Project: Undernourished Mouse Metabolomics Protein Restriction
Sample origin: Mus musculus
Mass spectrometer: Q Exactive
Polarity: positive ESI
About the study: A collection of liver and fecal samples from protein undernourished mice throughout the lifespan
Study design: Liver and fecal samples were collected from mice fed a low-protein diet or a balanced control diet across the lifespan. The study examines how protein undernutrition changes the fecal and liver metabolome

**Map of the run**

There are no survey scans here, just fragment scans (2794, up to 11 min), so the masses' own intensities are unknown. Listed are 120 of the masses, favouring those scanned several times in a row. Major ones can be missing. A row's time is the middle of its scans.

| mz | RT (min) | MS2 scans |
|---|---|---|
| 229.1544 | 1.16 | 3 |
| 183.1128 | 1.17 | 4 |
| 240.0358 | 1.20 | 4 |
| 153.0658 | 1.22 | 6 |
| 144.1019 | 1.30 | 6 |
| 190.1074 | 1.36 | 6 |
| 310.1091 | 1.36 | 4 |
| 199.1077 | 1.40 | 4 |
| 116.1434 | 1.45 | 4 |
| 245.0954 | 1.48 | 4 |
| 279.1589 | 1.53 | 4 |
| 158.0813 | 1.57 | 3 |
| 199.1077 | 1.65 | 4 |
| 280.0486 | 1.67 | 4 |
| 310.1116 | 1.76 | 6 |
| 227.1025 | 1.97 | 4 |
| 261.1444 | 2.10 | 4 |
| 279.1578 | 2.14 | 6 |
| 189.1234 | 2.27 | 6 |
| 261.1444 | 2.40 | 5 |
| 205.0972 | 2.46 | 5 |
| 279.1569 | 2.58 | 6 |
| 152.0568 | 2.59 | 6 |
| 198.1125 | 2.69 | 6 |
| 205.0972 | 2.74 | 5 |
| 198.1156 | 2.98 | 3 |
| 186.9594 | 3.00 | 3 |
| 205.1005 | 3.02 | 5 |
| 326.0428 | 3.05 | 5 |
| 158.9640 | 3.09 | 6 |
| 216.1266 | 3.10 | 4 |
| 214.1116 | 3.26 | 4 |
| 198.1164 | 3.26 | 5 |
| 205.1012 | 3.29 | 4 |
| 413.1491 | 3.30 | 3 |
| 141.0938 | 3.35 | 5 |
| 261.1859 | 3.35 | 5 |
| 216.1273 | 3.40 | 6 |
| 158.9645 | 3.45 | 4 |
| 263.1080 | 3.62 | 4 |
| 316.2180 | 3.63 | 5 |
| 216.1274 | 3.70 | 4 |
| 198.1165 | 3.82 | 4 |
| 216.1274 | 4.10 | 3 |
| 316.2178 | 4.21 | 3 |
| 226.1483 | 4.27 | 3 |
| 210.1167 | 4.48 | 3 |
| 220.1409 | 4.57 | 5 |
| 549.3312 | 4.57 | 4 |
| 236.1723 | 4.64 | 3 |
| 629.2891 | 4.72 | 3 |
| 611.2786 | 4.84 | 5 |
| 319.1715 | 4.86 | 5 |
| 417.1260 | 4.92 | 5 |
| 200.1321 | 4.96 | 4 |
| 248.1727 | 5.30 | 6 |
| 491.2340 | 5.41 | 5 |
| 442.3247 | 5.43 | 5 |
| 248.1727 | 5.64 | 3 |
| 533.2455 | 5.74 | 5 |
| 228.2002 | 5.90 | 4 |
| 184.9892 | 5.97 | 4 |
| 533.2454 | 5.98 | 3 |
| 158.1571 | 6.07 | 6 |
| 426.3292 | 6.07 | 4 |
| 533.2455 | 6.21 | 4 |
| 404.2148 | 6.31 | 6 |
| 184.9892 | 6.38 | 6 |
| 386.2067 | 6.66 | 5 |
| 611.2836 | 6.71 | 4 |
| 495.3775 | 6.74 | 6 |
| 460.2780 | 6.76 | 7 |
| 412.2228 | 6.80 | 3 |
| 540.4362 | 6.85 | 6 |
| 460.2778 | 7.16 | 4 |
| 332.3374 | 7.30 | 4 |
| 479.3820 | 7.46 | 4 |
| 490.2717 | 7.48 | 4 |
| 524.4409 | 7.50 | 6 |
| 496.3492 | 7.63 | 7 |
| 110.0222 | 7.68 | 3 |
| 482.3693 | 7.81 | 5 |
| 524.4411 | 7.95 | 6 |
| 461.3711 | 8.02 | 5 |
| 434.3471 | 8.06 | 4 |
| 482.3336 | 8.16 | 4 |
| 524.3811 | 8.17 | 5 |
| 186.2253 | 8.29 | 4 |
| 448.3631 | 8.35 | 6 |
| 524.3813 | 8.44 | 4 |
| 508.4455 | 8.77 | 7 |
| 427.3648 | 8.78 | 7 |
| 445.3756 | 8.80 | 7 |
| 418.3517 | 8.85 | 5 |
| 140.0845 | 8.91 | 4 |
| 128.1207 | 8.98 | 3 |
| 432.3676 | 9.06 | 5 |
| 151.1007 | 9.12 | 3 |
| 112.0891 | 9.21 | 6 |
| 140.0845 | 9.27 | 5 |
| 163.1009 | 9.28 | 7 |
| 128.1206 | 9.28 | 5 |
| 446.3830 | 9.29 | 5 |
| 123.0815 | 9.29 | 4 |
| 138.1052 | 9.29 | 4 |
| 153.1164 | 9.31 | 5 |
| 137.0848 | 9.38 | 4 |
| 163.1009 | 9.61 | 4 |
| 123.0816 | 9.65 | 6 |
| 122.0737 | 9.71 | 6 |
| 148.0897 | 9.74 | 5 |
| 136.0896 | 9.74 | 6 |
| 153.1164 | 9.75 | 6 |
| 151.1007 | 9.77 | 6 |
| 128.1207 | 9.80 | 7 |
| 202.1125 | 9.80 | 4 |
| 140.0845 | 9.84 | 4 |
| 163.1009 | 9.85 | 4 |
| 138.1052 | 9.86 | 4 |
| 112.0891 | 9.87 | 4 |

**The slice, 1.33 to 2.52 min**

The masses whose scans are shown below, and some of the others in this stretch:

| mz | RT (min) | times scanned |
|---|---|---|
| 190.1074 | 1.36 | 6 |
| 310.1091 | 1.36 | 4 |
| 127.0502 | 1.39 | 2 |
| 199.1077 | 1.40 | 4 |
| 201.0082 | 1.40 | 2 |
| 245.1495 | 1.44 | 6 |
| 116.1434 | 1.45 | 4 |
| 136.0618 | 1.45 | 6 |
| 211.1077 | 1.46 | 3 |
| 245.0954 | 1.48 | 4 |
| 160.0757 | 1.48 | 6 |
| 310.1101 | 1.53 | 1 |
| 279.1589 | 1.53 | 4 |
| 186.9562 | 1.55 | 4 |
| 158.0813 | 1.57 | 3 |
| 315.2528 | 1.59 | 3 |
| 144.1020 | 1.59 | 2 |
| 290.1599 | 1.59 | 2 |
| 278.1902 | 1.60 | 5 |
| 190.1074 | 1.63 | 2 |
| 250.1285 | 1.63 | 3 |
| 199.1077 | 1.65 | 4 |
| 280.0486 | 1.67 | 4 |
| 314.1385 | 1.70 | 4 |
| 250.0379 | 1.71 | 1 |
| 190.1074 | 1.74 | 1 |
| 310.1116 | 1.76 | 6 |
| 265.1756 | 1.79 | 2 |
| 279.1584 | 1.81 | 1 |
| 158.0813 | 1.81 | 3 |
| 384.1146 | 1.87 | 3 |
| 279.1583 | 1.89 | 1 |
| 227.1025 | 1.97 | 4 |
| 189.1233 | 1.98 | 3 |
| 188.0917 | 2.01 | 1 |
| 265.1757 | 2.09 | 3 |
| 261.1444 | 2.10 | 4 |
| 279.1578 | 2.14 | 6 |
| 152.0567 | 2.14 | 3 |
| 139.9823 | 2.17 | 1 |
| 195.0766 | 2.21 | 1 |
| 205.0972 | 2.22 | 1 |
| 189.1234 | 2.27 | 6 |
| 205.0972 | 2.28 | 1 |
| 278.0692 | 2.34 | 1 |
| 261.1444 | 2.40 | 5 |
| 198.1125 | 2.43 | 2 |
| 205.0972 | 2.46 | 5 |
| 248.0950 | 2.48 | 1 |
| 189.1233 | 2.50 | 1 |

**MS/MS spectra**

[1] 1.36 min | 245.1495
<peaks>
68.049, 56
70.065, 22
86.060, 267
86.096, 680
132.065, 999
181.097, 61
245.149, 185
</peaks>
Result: [M+H]+ of C11H20N2O4; probably CC(C)CC(N)C(=O)N1CC(O)CC1C(=O)O or a near isomer. Class: Carboxylic acids and derivatives.
Annotated peaks:
m/z 245.149 C11H21N2O4+ (precursor)
m/z 181.097 C9H13N2O2+
m/z 132.065 C5H10NO3+
m/z 86.096 C5H12N+
m/z 86.060 C4H8NO+
m/z 68.049 C4H6N+

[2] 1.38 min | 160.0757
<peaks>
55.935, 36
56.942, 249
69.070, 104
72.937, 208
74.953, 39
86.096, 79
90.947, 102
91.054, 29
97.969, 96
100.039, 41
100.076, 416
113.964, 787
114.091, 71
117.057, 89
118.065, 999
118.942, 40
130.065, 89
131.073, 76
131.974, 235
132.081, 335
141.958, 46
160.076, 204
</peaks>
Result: [M+H]+ of C10H9NO, probably Indole-3-acetaldehyde, O=CCc1c[nH]c2ccccc12.

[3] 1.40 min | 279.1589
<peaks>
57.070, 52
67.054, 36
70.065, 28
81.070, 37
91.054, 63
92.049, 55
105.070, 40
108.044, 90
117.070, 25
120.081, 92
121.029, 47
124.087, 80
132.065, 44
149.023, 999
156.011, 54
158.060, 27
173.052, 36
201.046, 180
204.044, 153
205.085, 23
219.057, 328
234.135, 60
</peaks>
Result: [M+H]+ of C16H22O4; probably Dibutyl phthalate, CCCCOC(=O)c1ccccc1C(=O)OCCCC or a near isomer. Class: Benzene and substituted derivatives.
Annotated peaks:
m/z 149.023 C8H5O3+
m/z 121.029 C7H5O2+
m/z 105.070 C8H9+
m/z 91.054 C7H7+
m/z 57.070 C4H9+

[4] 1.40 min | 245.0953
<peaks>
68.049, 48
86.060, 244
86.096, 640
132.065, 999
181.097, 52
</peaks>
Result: Ion C10H17N2O3S+, likely [M+H]+ of C10H16N2O3S; structure open. Class: Carboxylic acids and derivatives.
Annotated peaks:
m/z 181.097 C9H13N2O2+ (loss of CH4OS)
m/z 132.065 C5H10NO3+
m/z 86.096 C5H12N+
m/z 86.060 C4H8NO+
m/z 68.049 C4H6N+

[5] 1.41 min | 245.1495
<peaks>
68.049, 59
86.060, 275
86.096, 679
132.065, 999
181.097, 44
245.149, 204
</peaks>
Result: [M+H]+ of C11H20N2O4; probably CC(C)CC(N)C(=O)N1CC(O)CC1C(=O)O or a near isomer. Class: Carboxylic acids and derivatives.
Annotated peaks:
m/z 245.149 C11H21N2O4+ (precursor)
m/z 181.097 C9H13N2O2+
m/z 132.065 C5H10NO3+
m/z 86.096 C5H12N+
m/z 86.060 C4H8NO+
m/z 68.049 C4H6N+

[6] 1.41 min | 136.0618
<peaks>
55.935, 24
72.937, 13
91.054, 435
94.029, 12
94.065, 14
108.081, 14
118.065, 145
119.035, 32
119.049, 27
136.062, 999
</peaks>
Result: The ion is C5H6N5+.

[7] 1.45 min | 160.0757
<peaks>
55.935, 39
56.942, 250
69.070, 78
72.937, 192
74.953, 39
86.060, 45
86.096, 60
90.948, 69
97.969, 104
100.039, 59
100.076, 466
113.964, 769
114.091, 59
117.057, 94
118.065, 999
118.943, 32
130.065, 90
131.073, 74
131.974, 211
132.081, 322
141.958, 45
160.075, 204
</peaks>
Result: [M+H]+ of C10H9NO, probably Indole-3-acetaldehyde, O=CCc1c[nH]c2ccccc12.

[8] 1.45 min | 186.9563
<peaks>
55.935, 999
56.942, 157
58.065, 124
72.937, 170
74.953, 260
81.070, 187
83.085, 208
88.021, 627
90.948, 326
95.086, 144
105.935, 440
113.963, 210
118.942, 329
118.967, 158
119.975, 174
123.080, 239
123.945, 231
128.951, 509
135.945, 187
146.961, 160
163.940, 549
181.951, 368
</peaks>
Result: Reads as inorganic or metal-containing ion.

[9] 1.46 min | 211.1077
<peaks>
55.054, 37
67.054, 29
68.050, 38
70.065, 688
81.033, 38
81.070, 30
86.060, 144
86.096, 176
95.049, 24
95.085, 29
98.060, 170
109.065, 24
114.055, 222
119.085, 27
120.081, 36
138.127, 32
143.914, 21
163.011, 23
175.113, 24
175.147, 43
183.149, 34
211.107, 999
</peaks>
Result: Ion C10H15N2O3+, likely [M+H]+ of C10H14N2O3; structure open. Class: Carboxylic acids and derivatives.
Ranked candidates for C10H14N2O3 [M+H]+:
0.35 Cyclic-Pro-hyp, O=C1C2CC(O)CN2C(=O)C2CCCN12
0.65 none of these
Annotated peaks:
m/z 211.107 C10H15N2O3+ (precursor)
m/z 120.081 C8H10N+ (loss of C2H5NO3)
m/z 114.055 C5H8NO2+ (loss of C5H7NO)
m/z 98.060 C5H8NO+
m/z 95.085 C7H11+
m/z 86.096 C5H12N+
m/z 86.060 C4H8NO+
m/z 81.070 C6H9+
m/z 81.033 C5H5O+
m/z 70.065 C4H8N+
m/z 68.050 C4H6N+
m/z 67.054 C5H7+
m/z 55.054 C4H7+

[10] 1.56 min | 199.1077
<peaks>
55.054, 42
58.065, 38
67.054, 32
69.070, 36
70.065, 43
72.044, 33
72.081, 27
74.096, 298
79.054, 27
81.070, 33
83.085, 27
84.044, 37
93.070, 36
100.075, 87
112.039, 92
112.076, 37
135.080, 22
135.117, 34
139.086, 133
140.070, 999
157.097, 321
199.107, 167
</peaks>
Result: The ion is C9H15N2O3+.
Annotated peaks:
m/z 199.107 C9H15N2O3+ (precursor)
m/z 157.097 C7H13N2O2+ (loss of C2H2O)
m/z 140.070 C7H10NO2+ (loss of C2H5NO)
m/z 139.086 C7H11N2O+ (loss of C2H4O2)
m/z 112.039 C5H6NO2+ (loss of C4H9NO)
m/z 100.075 C5H10NO+ (loss of C4H5NO2)
m/z 74.096 C4H12N+
m/z 70.065 C4H8N+
m/z 55.054 C4H7+

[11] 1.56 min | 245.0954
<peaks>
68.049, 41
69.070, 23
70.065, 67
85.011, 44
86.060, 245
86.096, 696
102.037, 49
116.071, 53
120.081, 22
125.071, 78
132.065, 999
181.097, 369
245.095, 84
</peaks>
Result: Best ion formula, uncertain: C10H17N2O3S+.
Annotated peaks:
m/z 245.095 C10H17N2O3S+ (precursor)
m/z 181.097 C9H13N2O2+ (loss of CH4OS)
m/z 132.065 C5H10NO3+
m/z 125.071 C6H9N2O+
m/z 116.071 C5H10NO2+
m/z 102.037 C4H8NS+
m/z 86.096 C5H12N+
m/z 86.060 C4H8NO+
m/z 85.011 C4H5S+
m/z 70.065 C4H8N+
m/z 68.049 C4H6N+

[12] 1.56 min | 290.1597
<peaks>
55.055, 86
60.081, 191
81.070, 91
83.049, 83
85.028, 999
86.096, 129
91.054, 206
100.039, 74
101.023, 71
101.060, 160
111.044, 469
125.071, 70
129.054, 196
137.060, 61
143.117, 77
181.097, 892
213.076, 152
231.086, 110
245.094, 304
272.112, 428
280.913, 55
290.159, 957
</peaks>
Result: CAR 6:1;O2, C13H23NO6, [M+H]+; acylcarnitine by its class-specific fragments.
Annotated peaks:
m/z 290.159 C13H24NO6+ (precursor)
m/z 231.086 C10H15O6+ (loss of C3H9N)
m/z 213.076 C10H13O5+
m/z 137.060 C8H9O2+
m/z 129.054 C6H9O3+
m/z 111.044 C6H7O2+
m/z 101.060 C5H9O2+
m/z 101.023 C4H5O3+
m/z 100.039 C4H6NO2+
m/z 91.054 C7H7+
m/z 86.096 C5H12N+
m/z 85.028 C4H5O2+
m/z 83.049 C5H7O+
m/z 81.070 C6H9+
m/z 60.081 C3H10N+
m/z 55.055 C4H7+

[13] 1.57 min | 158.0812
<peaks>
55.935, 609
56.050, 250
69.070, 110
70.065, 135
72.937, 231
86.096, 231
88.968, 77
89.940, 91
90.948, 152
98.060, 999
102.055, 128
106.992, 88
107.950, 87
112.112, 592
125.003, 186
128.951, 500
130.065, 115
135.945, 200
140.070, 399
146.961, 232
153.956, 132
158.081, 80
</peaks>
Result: Best ion formula, uncertain: C7H12NO3+. Much of the strong signal is not assigned to this ion.

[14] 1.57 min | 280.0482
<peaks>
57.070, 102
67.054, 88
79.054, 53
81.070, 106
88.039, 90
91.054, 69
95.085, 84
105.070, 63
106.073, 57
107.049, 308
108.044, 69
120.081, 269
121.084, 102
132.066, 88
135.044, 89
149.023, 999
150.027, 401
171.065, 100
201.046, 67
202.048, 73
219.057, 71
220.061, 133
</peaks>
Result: Small ions: 132.066 C5H10NO3+, 120.081 C8H10N+, 108.044 C6H6NO+, 107.049 C7H7O+, 105.070 C8H9+, 95.085 C7H11+, 91.054 C7H7+, 88.039 C3H6NO2+, 81.070 C6H9+, 79.054 C6H7+, 67.054 C5H7+, 57.070 C4H9+. Often a marker: 120.081 (phenylalanine immonium); isomers are possible.

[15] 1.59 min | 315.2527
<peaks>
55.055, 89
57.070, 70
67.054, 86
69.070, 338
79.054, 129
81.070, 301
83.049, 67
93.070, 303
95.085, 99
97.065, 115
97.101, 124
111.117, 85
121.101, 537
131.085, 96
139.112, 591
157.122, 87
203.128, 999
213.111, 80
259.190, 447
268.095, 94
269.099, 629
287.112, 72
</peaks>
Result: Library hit: Dibutyl sebacate; C18H34O4; [M+H]+; CCCCOC(=O)CCCCCCCCC(=O)OCCCC. Class: Lipids and lipid-like molecules > Fatty Acyls.
Annotated peaks:
m/z 259.190 C14H27O4+ (piece *OC(=O)CCCCCCCCC(=O)OCCCC)
m/z 203.128 C10H19O4+
m/z 157.122 C9H17O2+ (piece *CCCCC(=O)OCCCC)
m/z 139.112 C9H15O+
m/z 131.085 C10H11+
m/z 121.101 C9H13+
m/z 111.117 C8H15+
m/z 97.101 C7H13+
m/z 97.065 C6H9O+
m/z 95.085 C7H11+
m/z 93.070 C7H9+
m/z 83.049 C5H7O+
m/z 81.070 C6H9+
m/z 79.054 C6H7+
m/z 69.070 C5H9+
m/z 67.054 C5H7+
m/z 57.070 C4H9+ (piece *CCCC)
m/z 55.055 C4H7+

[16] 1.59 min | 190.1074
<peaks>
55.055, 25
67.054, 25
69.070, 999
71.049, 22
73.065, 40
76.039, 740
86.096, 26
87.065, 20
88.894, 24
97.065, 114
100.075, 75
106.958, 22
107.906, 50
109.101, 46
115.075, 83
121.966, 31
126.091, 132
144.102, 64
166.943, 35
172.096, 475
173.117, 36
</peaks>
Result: The ion is C8H16NO4+. Class: Carboxylic acids and derivatives.
Annotated peaks:
m/z 172.096 C8H14NO3+ (loss of H2O)
m/z 144.102 C7H14NO2+ (loss of CH2O2)
m/z 126.091 C7H12NO+ (loss of CH2O2 + H2O)
m/z 115.075 C6H11O2+ (loss of C2H5NO2)
m/z 100.075 C5H10NO+ (loss of C3H6O3)
m/z 97.065 C6H9O+ (loss of C2H7NO3)
m/z 76.039 C2H6NO2+
m/z 73.065 C4H9O+
m/z 69.070 C5H9+

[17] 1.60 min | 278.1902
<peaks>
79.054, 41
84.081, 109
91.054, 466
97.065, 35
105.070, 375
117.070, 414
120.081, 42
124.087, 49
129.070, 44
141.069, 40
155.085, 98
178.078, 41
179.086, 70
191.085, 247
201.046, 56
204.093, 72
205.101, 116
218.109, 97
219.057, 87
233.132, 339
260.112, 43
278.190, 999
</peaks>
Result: Amitriptyline, C20H23N, [M+H]+, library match (level 2). SMILES CN(C)CCC=C1c2ccccc2CCc2ccccc21. Class: Benzenoids > Dibenzocycloheptenes.
Annotated peaks:
m/z 278.190 C20H24N+ (precursor)
m/z 233.132 C18H17+ (loss of C2H7N)
m/z 218.109 C17H14+•
m/z 205.101 C16H13+ (piece *C=C1c2ccccc2CCc2ccccc21)
m/z 204.093 C16H12+•
m/z 191.085 C15H11+ (loss of C5H13N)
m/z 179.086 C14H11+ (loss of C6H13N)
m/z 155.085 C12H11+
m/z 129.070 C10H9+
m/z 117.070 C9H9+
m/z 105.070 C8H9+
m/z 91.054 C7H7+ benzyl/tropylium
m/z 84.081 C5H10N+

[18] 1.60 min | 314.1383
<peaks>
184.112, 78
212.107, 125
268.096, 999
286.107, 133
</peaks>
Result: Coumarin 314, CCOC(=O)c1cc2cc3c4c(c2oc1=O)CCCN4CCC3 or a close isomer (C18H19NO4, [M+H]+). Class: Coumarins and derivatives.
Ranked candidates for C18H19NO4 [M+H]+:
0.45 Coumarin 314, CCOC(=O)c1cc2cc3c4c(c2oc1=O)CCCN4CCC3
0.55 none of these
Annotated peaks:
m/z 286.107 C16H16NO4+ (loss of C2H4)
m/z 268.096 C16H14NO3+ (loss of C2H6O)
m/z 212.107 C14H14NO+
m/z 184.112 C13H14N+

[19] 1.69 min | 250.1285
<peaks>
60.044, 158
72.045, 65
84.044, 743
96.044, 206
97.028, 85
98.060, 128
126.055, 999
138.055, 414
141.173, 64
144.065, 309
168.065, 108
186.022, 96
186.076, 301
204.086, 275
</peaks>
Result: [M+H]+ of C10H19NO6, probably CCOC1OC(CO)C(O)C(O)C1NC(C)=O. Class: Organooxygen compounds.
Ranked candidates for C10H19NO6 [M+H]+:
0.71 CCOC1OC(CO)C(O)C(O)C1NC(C)=O
0.29 none of these
Annotated peaks:
m/z 204.086 C8H14NO5+ HexNAc oxonium
m/z 186.076 C8H12NO4+
m/z 168.065 C8H10NO3+
m/z 144.065 C6H10NO3+
m/z 138.055 C7H8NO2+
m/z 126.055 C6H8NO2+
m/z 98.060 C5H8NO+
m/z 97.028 C5H5O2+
m/z 96.044 C5H6NO+
m/z 84.044 C4H6NO+
m/z 72.045 C3H6NO+
m/z 60.044 C2H6NO+

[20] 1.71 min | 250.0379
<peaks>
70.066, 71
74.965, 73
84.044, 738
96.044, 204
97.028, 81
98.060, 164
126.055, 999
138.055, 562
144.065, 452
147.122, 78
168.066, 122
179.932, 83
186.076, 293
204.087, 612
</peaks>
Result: Best ion formula, uncertain: C8H12NO6S+. The call may need more than this one scan.
Ranked candidates for C8H11NO6S [M+H]+:
0.23 2-(2-carboxyethyl)-1,3-thiazolidine-2,4-dicarboxylic acid, O=C(O)CCC1(C(=O)O)NC(C(=O)O)CS1
0.04 O=C(O)CCC(=NC(CS)C(=O)O)C(=O)O (in silico)
0.73 none of these
Annotated peaks:
m/z 186.076 C8H12NO4+ (loss of O2S)
m/z 168.066 C8H10NO3+ (loss of H2O3S)
m/z 144.065 C6H10NO3+
m/z 138.055 C7H8NO2+
m/z 126.055 C6H8NO2+
m/z 98.060 C5H8NO+
m/z 97.028 C5H5O2+
m/z 96.044 C5H6NO+
m/z 84.044 C4H6NO+
m/z 70.066 C4H8N+

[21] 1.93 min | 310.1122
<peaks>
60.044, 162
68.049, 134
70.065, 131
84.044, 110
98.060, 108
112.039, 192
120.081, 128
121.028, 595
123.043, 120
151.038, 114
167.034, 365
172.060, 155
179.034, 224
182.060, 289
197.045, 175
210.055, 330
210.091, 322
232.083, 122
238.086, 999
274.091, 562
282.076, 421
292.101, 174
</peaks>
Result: Mass differences fit H2O to 292.101, 2 H2O to 274.091. Small ions: 120.081 C8H10N+, 112.039 C5H6NO2+, 98.060 C5H8NO+, 84.044 C4H6NO+, 70.065 C4H8N+, 68.049 C4H6N+, 60.044 C2H6NO+.

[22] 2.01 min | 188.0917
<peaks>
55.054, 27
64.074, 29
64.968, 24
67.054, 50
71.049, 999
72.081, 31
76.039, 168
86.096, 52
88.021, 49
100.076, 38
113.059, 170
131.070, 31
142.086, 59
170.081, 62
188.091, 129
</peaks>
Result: The ion is C8H14NO4+. Class: Carboxylic acids and derivatives.
Ranked candidates for C8H13NO4 [M+H]+:
0.08 CCCC(=O)CC(=O)NCC(=O)O (in silico)
0.07 2-[[2-(oxolan-2-yl)acetyl]amino]acetic acid, O=C(O)CNC(=O)CC1CCCO1
0.85 none of these
Annotated peaks:
m/z 188.091 C8H14NO4+ (precursor)
m/z 170.081 C8H12NO3+ (loss of H2O)
m/z 142.086 C7H12NO2+ (loss of CH2O2)
m/z 113.059 C6H9O2+ (loss of C2H5NO2)
m/z 86.096 C5H12N+
m/z 76.039 C2H6NO2+
m/z 71.049 C4H7O+
m/z 67.054 C5H7+

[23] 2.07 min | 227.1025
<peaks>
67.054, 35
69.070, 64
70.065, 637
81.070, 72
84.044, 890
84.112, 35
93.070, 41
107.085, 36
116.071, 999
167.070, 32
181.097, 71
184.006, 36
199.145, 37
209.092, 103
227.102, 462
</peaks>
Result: Level 2: PyroGlu-Pro | C10H14N2O4 | [M+H]+ | O=C1CCC(C(=O)N2CCCC2C(=O)O)N1. (Organic acids and derivatives > Carboxylic acids and derivatives).
Annotated peaks:
m/z 227.102 C10H15N2O4+ (precursor)
m/z 209.092 C10H13N2O3+ (loss of H2O)
m/z 181.097 C9H13N2O2+ (loss of CH2O2)
m/z 116.071 C5H10NO2+
m/z 84.044 C4H6NO+ (piece *C1CCC(=O)N1)
m/z 70.065 C4H8N+ pyrrolinium (proline/pyrrolidine immonium)

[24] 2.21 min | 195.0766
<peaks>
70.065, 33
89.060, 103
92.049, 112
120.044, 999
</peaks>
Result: Ion C9H11N2O3+, likely [M+H]+ of C9H10N2O3; structure open.
Annotated peaks:
m/z 120.044 C7H6NO+ (loss of C2H5NO2)
m/z 92.049 C6H6N+

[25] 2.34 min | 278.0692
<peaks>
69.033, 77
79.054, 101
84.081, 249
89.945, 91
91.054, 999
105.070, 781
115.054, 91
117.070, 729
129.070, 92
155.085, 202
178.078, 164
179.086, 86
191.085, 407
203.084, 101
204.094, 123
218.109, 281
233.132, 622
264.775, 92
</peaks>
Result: Tentative formulas, best first: C13H13ClN3O2+ 0.38; C10H16NO6S+ 0.12. Small ions: 129.070 C10H9+, 117.070 C9H9+, 115.054 C9H7+, 105.070 C8H9+, 91.054 C7H7+, 84.081 C5H10N+, 79.054 C6H7+, 69.033 C4H5O+. Often a marker: 91.054 (benzyl or tropylium), 84.081 (lysine or pipecolate immonium); isomers are possible.

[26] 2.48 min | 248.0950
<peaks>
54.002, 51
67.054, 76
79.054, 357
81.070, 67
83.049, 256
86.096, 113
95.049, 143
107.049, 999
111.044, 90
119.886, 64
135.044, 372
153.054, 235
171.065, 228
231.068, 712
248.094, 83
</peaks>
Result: The ion is C10H18NO4S+.
Annotated peaks:
m/z 248.094 C10H18NO4S+ (precursor)
m/z 231.068 C10H15O4S+ (loss of NH3)
m/z 171.065 C8H11O4+ (loss of C2H7NS)
m/z 153.054 C8H9O3+
m/z 135.044 C8H7O2+
m/z 111.044 C6H7O2+
m/z 107.049 C7H7O+
m/z 95.049 C6H7O+
m/z 83.049 C5H7O+
m/z 81.070 C6H9+
m/z 79.054 C6H7+
m/z 67.054 C5H7+

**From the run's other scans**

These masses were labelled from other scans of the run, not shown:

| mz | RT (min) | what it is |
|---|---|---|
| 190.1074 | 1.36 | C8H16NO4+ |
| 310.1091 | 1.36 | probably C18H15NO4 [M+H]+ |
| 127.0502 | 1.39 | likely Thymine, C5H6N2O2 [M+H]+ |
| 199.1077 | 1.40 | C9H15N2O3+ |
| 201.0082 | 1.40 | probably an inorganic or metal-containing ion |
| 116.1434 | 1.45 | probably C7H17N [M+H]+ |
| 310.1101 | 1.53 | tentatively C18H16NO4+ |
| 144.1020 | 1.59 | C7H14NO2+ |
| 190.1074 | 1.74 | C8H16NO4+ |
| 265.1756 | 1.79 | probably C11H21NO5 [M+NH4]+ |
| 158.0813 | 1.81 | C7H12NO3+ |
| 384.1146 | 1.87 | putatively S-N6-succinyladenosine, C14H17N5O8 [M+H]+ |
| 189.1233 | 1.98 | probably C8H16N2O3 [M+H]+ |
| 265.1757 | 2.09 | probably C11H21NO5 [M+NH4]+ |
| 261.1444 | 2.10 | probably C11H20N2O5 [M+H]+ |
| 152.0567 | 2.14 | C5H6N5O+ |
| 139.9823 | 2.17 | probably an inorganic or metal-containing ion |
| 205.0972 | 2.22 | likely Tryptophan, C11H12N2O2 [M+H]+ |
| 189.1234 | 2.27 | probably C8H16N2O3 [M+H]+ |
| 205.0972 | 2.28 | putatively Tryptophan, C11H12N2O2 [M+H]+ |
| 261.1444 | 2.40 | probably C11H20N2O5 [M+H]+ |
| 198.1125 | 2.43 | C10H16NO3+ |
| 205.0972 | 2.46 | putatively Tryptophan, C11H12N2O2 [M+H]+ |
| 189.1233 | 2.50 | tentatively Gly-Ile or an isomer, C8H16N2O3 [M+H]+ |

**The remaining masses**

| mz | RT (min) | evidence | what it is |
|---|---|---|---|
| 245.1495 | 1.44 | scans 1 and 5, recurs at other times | likely CC(C)CC(N)C(=O)N1CC(O)CC1C(=O)O or an isomer, C11H20N2O4 [M+H]+ (perhaps background, or a peak's tail) |
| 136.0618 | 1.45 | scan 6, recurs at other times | probably C5H6N5+ (perhaps background, or a peak's tail) |
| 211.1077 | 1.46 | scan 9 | probably C10H14N2O3 [M+H]+ |
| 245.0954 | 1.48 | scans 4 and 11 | probably C10H16N2O3S [M+H]+ |
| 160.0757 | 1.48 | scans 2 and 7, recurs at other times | likely Indole-3-acetaldehyde, C10H9NO [M+H]+ (perhaps background, or a peak's tail) |
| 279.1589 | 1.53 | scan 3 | likely Dibutyl phthalate or an isomer, C16H22O4 [M+H]+, usually a lab contaminant |
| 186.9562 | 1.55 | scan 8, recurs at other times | probably an inorganic or metal-containing ion (perhaps background, or a peak's tail) |
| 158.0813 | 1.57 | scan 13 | tentatively C7H12NO3+ (the spectrum may be mixed) |
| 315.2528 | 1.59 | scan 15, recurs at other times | putatively Dibutyl sebacate, C18H34O4 [M+H]+, usually a lab contaminant (perhaps background, or a peak's tail) |
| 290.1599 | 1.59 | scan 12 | CAR 6:1;O2, C13H23NO6 [M+H]+ |
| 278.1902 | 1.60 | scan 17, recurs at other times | putatively Amitriptyline, C20H23N [M+H]+ (perhaps background, or a peak's tail) |
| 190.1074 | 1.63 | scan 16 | C8H16NO4+ |
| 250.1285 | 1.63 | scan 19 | likely CCOC1OC(CO)C(O)C(O)C1NC(C)=O, C10H19NO6 [M+H]+ |
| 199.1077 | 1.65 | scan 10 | C9H15N2O3+ |
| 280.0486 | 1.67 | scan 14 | no label |
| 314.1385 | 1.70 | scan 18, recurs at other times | Coumarin 314 or an isomer, C18H19NO4 [M+H]+, usually a lab contaminant (perhaps background, or a peak's tail) |
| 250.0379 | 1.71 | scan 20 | tentatively C8H12NO6S+ |
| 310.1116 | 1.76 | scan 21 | no label |
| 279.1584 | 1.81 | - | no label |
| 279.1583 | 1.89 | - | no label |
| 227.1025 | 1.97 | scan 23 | putatively PyroGlu-Pro, C10H14N2O4 [M+H]+ |
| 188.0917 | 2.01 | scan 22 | C8H14NO4+ |
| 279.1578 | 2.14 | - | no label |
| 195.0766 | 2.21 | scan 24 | probably C9H10N2O3 [M+H]+ |
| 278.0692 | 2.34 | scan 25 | no label |
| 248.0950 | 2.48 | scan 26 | C10H18NO4S+ |